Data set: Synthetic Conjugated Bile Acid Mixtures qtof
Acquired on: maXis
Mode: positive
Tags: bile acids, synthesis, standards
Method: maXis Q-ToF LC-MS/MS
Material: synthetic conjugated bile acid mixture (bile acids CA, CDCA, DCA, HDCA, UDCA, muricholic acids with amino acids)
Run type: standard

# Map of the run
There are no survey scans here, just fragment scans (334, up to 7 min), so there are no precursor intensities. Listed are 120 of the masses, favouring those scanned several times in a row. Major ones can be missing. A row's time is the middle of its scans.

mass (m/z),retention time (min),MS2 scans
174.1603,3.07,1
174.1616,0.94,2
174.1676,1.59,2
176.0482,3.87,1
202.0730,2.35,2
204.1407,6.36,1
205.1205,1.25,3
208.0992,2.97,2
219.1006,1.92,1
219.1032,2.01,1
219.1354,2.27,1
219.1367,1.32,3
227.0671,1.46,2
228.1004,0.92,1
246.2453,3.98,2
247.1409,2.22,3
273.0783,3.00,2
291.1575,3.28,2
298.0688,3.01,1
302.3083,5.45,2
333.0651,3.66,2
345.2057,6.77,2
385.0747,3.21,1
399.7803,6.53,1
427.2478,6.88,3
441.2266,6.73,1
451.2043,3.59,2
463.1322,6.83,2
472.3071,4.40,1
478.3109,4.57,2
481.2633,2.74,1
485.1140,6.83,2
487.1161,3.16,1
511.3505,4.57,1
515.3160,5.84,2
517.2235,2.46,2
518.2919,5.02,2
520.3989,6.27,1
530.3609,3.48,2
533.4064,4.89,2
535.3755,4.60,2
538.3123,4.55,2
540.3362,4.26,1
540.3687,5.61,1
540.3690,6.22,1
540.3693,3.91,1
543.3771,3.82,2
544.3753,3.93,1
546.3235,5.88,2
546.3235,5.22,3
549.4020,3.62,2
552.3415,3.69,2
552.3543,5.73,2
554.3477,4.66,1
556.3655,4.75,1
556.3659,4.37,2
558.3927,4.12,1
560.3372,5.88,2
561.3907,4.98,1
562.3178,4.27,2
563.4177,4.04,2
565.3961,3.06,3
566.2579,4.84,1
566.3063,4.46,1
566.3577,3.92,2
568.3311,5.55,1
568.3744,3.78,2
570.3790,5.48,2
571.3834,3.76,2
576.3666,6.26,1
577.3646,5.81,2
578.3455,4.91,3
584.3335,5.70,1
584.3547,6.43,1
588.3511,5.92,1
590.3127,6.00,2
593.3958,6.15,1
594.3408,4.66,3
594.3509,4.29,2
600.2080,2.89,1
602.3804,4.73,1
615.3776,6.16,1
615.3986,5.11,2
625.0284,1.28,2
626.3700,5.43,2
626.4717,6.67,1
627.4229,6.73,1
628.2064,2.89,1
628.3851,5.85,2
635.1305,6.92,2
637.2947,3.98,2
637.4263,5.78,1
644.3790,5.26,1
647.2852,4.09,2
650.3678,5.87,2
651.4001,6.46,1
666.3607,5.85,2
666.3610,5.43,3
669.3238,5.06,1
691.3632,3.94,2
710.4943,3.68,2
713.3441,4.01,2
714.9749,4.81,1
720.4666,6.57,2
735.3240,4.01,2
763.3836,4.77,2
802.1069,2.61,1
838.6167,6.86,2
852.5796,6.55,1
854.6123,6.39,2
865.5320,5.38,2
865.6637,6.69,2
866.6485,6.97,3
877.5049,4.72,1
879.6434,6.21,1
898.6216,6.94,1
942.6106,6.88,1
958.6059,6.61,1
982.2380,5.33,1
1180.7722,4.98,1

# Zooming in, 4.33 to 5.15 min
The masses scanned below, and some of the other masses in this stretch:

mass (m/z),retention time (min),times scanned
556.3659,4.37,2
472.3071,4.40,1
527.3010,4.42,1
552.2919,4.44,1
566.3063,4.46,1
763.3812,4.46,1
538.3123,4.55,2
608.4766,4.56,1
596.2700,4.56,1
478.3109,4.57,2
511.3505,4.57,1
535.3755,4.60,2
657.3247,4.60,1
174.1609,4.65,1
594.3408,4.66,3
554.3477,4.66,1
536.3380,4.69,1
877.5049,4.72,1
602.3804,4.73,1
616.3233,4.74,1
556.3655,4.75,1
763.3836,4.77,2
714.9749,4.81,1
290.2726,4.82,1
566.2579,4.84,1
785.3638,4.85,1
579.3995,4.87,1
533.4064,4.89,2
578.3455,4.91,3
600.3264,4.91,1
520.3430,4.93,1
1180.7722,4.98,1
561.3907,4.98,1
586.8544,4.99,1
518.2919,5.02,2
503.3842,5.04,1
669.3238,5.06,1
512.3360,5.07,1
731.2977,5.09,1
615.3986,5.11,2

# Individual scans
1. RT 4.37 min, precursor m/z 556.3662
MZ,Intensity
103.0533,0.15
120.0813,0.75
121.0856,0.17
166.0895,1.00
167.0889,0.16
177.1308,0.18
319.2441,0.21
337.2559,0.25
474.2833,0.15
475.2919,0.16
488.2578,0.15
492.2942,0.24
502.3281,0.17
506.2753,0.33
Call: Low-mass fragments fit 120.0813 C8H10N+. No formula scored well. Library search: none.

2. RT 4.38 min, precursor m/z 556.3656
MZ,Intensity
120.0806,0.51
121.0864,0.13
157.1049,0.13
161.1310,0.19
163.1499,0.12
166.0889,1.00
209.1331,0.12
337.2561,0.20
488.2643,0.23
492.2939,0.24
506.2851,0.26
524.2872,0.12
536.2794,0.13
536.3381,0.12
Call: Best ion formula, uncertain: C33H50NO6+. Some main peaks are unassigned, so the spectrum may be mixed.

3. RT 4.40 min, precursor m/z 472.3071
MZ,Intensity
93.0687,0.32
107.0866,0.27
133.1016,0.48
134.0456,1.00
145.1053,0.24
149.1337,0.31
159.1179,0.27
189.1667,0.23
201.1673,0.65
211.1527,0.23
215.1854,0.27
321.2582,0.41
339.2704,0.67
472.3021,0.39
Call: Ion formula C28H42NO5+; adduct and structure open. Confidence 1.00.
Peak formulas, by exact mass:
107.0866 C8H11+
133.1016 C10H13+
134.0456 C4H8NO4+
149.1337 C11H17+
159.1179 C12H15+
321.2582 C24H33+ (C4H9NO5 lost)
472.3021 C28H42NO5+ precursor

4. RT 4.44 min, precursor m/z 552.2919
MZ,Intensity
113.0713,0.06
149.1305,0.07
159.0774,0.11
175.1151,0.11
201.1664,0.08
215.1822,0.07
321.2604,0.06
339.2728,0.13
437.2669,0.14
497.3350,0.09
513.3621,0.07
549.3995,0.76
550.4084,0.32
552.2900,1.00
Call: Low-mass fragments fit 159.0774 C6H11N2O3+, 113.0713 C5H9N2O+. No formula scored well. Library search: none.

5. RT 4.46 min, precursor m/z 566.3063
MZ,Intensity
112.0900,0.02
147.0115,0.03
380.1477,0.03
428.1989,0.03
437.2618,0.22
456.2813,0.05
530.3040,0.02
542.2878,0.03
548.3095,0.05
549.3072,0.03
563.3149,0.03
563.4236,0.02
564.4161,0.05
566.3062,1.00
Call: No formula scored well. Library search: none.

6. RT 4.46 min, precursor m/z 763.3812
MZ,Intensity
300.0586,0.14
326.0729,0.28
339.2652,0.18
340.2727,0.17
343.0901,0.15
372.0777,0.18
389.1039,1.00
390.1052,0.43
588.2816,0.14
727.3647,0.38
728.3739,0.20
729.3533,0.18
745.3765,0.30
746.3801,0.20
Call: Losses from the precursor: 2 H2O to 727.3647. No formula scored well. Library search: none.

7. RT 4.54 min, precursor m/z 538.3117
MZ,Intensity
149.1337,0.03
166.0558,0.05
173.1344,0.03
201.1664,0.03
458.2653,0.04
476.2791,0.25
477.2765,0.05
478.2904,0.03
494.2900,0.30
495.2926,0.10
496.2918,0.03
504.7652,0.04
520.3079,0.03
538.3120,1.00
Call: Low-mass fragments fit 149.1337 C11H17+. No formula scored well. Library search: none.

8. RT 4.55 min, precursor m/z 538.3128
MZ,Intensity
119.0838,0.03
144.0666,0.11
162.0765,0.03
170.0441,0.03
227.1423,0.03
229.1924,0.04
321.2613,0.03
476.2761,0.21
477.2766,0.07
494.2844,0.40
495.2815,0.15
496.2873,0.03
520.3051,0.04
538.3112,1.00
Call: Losses from the precursor: H2O to 520.3051. Low-mass fragments fit 144.0666 C6H10NO3+. No formula scored well. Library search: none.

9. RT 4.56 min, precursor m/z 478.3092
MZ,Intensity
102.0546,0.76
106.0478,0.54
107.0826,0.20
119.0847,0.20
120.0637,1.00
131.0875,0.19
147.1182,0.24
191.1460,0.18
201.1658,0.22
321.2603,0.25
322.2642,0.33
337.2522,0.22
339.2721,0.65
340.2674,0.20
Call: Low-mass fragments fit 147.1182 C11H15+, 102.0546 C4H8NO2+. No formula scored well. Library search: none.

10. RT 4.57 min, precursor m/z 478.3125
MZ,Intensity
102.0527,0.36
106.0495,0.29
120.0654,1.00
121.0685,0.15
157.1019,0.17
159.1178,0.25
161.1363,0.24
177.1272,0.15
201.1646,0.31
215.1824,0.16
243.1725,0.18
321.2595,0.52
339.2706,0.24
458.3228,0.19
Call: Low-mass fragments fit 159.1178 C12H15+, 157.1019 C12H13+, 120.0654 C4H10NO3+, 106.0495 C3H8NO3+. No formula scored well. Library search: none.

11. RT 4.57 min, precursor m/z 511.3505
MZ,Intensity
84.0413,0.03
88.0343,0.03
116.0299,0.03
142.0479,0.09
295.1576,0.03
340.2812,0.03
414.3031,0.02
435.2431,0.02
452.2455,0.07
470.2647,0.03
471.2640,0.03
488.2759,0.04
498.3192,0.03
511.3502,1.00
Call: No formula scored well. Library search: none.

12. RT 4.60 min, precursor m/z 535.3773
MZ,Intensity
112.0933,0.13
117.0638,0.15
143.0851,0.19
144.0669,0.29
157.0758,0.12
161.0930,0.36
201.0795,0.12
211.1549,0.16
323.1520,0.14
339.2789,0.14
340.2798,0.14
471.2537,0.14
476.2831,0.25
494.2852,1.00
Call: Low-mass fragments fit 161.0930 C6H13N2O3+, 144.0669 C6H10NO3+. No formula scored well. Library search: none.

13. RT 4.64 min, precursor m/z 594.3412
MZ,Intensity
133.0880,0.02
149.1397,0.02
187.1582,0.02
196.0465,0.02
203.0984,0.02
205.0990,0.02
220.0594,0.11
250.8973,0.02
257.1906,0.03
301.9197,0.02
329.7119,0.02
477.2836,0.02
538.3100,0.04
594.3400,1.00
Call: Ion formula C33H49NNaO7+; adduct and structure open. This scan alone may not settle the call.

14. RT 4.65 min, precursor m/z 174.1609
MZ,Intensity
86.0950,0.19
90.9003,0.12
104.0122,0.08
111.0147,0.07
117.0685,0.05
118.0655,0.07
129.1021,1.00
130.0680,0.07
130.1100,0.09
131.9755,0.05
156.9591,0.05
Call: Best ion formula, uncertain: C8H20N3O+. Confidence 0.63.
Peak formulas, by exact mass:
129.1021 C6H13N2O+ (C2H7N lost)

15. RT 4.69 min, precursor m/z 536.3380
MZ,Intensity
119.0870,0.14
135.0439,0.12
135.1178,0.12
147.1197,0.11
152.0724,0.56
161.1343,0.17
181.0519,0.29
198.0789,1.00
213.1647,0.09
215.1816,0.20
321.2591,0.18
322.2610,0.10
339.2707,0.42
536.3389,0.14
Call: Ion formula C33H46NO5+; adduct and structure open. This scan alone may not settle the call. Some main peaks are unassigned, so the spectrum may be mixed.

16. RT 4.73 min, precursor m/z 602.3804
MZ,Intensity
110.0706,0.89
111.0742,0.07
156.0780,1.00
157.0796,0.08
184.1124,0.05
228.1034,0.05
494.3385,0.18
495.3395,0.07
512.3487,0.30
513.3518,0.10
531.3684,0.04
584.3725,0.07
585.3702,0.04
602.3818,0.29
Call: C33H52N3O7+; most likely C33H51N3O7 as [M+H]+. No structure assigned. Confidence 0.94. Likely class: Steroids and steroid derivatives.
Peak formulas, by exact mass:
156.0780 C6H10N3O2+
184.1124 C13H14N+
228.1034 C14H14NO2+
494.3385 C30H44N3O3+ (C3H8O4 lost)
512.3487 C30H46N3O4+ (C3H6O3 lost)
584.3725 C33H50N3O6+ (H2O lost)
602.3818 C33H52N3O7+ precursor

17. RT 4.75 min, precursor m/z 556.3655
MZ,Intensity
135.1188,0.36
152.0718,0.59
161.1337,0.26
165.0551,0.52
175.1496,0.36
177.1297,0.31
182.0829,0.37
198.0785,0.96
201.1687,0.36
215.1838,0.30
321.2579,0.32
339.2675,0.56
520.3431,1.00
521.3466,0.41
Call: C33H50NO6+; most likely C33H49NO6 as [M+H]+. No structure assigned.

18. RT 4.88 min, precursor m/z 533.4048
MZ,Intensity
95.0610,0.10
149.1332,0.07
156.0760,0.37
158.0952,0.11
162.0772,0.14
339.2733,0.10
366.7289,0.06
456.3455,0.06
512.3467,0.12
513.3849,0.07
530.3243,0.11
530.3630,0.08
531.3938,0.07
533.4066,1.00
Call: Low-mass fragments fit 149.1332 C11H17+, 95.0610 C5H7N2+. No formula scored well. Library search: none.

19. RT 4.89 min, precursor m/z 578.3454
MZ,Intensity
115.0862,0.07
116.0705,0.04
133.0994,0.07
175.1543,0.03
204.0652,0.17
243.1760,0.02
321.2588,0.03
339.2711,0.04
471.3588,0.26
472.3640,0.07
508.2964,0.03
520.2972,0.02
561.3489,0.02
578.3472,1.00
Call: Ion formula C33H49NNaO6+; adduct and structure open. This scan alone may not settle the call.

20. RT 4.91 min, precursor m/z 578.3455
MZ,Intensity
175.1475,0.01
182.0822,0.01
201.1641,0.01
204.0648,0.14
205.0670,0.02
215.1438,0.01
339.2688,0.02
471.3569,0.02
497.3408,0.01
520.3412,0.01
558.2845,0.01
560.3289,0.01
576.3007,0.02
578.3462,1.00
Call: C33H49NO6, [M+Na]+: Tyr-CDCA or an isomer (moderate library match). CC(CCC(=O)NC(Cc1ccc(O)cc1)C(=O)O)C1CCC2C3C(O)CC4CC(O)CCC4(C)C3CCC12C.
Peak formulas, by exact mass:
182.0822 C9H12NO3+
201.1641 C15H21+
204.0648 C9H11NNaO3+
520.3412 C31H47NNaO4+ (C2H2O2 lost)
578.3462 C33H49NNaO6+ precursor

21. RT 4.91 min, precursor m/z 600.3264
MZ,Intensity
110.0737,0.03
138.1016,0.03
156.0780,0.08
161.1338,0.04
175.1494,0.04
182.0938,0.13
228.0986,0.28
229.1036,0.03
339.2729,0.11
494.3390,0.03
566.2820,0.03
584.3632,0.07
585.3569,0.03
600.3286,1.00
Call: Elutes with scan 20, and the two masses fit one molecule, C33H49NO6, as [M+Na]+ there and [M+2Na-H]+ here. Without that clue: Low-mass fragments fit 161.1338 C12H17+. No formula scored well. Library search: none.

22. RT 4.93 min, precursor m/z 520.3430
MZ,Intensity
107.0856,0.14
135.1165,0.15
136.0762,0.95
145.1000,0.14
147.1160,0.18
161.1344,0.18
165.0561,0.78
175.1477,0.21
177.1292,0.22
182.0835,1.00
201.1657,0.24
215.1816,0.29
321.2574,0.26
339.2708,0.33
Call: Appears at about the same time as scan 20, and together they fit one molecule, C33H49NO6, as [M+Na]+ there and [M+H-2H2O]+ here. The ion is then C33H46NO4+.
Peak formulas, by exact mass:
107.0856 C8H11+
135.1165 C10H15+
136.0762 C8H10NO+
165.0561 C9H9O3+
201.1657 C15H21+
321.2574 C24H33+ (C9H13NO4 lost)

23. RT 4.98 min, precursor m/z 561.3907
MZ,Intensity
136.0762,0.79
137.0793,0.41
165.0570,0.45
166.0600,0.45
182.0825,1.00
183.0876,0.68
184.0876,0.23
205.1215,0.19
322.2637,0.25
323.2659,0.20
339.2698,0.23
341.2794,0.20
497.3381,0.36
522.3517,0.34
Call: C32H53N2O6+; most likely C32H52N2O6 as [M+H]+. No structure assigned. Confidence 0.77.
Chance of each structure for C32H52N2O6 [M+H]+:
CCCCCCCCC=CCCCCCCCCCC(=O)NC(CO)C(=O)NC(Cc1ccc(O)cc1)C(=O)O (in silico) 0.12
none of these 0.88
Peak formulas, by exact mass:
136.0762 C8H10NO+
182.0825 C9H12NO3+
183.0876 C6H15O6+
322.2637 C19H34N2O2+•
497.3381 C30H45N2O4+

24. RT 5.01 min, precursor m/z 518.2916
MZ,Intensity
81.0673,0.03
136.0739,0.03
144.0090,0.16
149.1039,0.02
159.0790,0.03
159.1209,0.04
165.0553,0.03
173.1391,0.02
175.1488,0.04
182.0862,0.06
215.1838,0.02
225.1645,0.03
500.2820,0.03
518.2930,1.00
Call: Best ion formula, uncertain: C27H45NNaO5S+. Confidence 0.86. Likely class: Steroids and steroid derivatives.
Peak formulas, by exact mass:
136.0739 C6H11NNaO+
159.0790 C9H12NaO+
159.1209 C9H19S+
165.0553 C9H9O3+
175.1488 C13H19+
182.0862 C6H16NO3S+
215.1838 C13H27S+
500.2820 C27H43NNaO4S+ (H2O lost)
518.2930 C27H45NNaO5S+ precursor

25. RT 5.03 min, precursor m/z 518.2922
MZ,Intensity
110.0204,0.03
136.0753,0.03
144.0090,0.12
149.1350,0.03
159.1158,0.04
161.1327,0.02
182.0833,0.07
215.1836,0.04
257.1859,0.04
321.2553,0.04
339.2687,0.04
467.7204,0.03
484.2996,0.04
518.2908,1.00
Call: Level 2: Cys-UDCA | C27H45NO5S | [M+Na]+ | CC(CCC(=O)NC(CS)C(=O)O)C1CCC2C3C(O)CC4CC(O)CCC4(C)C3CCC12C.
Peak formulas, by exact mass:
136.0753 C8H10NO+
161.1327 C12H17+
215.1836 C13H27S+
518.2908 C27H45NNaO5S+ precursor

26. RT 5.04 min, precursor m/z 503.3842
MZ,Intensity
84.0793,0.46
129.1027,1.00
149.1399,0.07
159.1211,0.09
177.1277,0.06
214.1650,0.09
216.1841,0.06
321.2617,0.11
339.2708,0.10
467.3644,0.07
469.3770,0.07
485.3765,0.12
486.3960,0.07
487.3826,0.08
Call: C30H51N2O4+; most likely C30H50N2O4 as [M+H]+. No structure assigned. Confidence 0.75.
Peak formulas, by exact mass:
129.1027 C6H13N2O+
177.1277 C12H17O+
467.3644 C30H47N2O2+ (2 H2O lost)
485.3765 C30H49N2O3+ (H2O lost)

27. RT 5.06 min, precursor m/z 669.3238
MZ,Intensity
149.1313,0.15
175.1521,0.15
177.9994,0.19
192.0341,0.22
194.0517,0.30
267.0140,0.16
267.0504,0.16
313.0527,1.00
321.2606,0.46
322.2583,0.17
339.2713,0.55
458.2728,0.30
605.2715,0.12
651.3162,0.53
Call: Losses from the precursor: H2O to 651.3162. No formula scored well. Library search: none.

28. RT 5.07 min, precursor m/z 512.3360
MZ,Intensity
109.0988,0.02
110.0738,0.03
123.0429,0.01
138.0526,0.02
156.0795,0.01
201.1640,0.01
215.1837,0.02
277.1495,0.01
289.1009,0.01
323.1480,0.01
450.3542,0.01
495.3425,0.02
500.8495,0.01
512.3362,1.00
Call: Ion formula C29H47NNaO5+; adduct and structure open. Another ion of the same compound would help confirm this.

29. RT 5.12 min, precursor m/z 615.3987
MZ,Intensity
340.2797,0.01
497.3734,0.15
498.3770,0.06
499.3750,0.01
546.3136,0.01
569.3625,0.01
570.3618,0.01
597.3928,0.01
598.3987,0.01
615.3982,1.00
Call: Best ion formula, uncertain: C33H56N2NaO7+. Confidence 0.58.
Peak formulas, by exact mass:
597.3928 C33H54N2NaO6+ (H2O lost)
615.3982 C33H56N2NaO7+ precursor

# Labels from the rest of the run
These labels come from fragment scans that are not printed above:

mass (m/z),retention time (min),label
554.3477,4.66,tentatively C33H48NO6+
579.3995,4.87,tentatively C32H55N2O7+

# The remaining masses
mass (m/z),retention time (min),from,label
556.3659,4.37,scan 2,tentatively C33H50NO6+ (the spectrum may be mixed)
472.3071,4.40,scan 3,C28H42NO5+
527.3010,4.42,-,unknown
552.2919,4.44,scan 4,unknown
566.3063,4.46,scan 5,unknown
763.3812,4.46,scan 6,unknown
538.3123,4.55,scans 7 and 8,unknown
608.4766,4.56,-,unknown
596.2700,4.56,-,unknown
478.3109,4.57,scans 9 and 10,unknown
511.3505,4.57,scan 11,unknown
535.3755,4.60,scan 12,unknown
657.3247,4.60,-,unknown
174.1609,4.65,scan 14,tentatively C8H20N3O+
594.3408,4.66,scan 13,probably C33H49NNaO7+
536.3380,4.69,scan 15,probably C33H46NO5+ (the spectrum may be mixed)
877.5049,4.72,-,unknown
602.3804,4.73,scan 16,probably C33H51N3O7 [M+H]+
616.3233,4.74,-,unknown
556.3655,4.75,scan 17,probably C33H49NO6 [M+H]+
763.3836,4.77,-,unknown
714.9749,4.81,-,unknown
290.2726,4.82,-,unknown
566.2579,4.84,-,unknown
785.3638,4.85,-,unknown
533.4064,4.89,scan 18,unknown
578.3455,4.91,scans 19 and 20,"tentatively Tyr-CDCA or an isomer, C33H49NO6 [M+Na]+"
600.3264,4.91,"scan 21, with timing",probably [M+2Na-H]+ of the molecule that gives 578.3455 (tentatively Tyr-CDCA or an isomer)
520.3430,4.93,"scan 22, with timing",probably [M+H-2H2O]+ of the molecule that gives 578.3455 (tentatively Tyr-CDCA or an isomer)
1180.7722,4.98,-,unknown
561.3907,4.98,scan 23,probably C32H52N2O6 [M+H]+
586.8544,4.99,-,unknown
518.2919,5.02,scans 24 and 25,"putatively Cys-UDCA, C27H45NO5S [M+Na]+"
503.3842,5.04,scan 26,probably C30H50N2O4 [M+H]+
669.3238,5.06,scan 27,unknown
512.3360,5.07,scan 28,probably C29H47NNaO5+
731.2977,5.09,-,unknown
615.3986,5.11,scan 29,tentatively C33H56N2NaO7+

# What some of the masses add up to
- At 4.91 min, 3 masses probably come from one molecule, tentatively Tyr-CDCA or an isomer (C33H49NO6): 578.3455 [M+Na]+, 520.3430 [M+H-2H2O]+ and 600.3264 [M+2Na-H]+.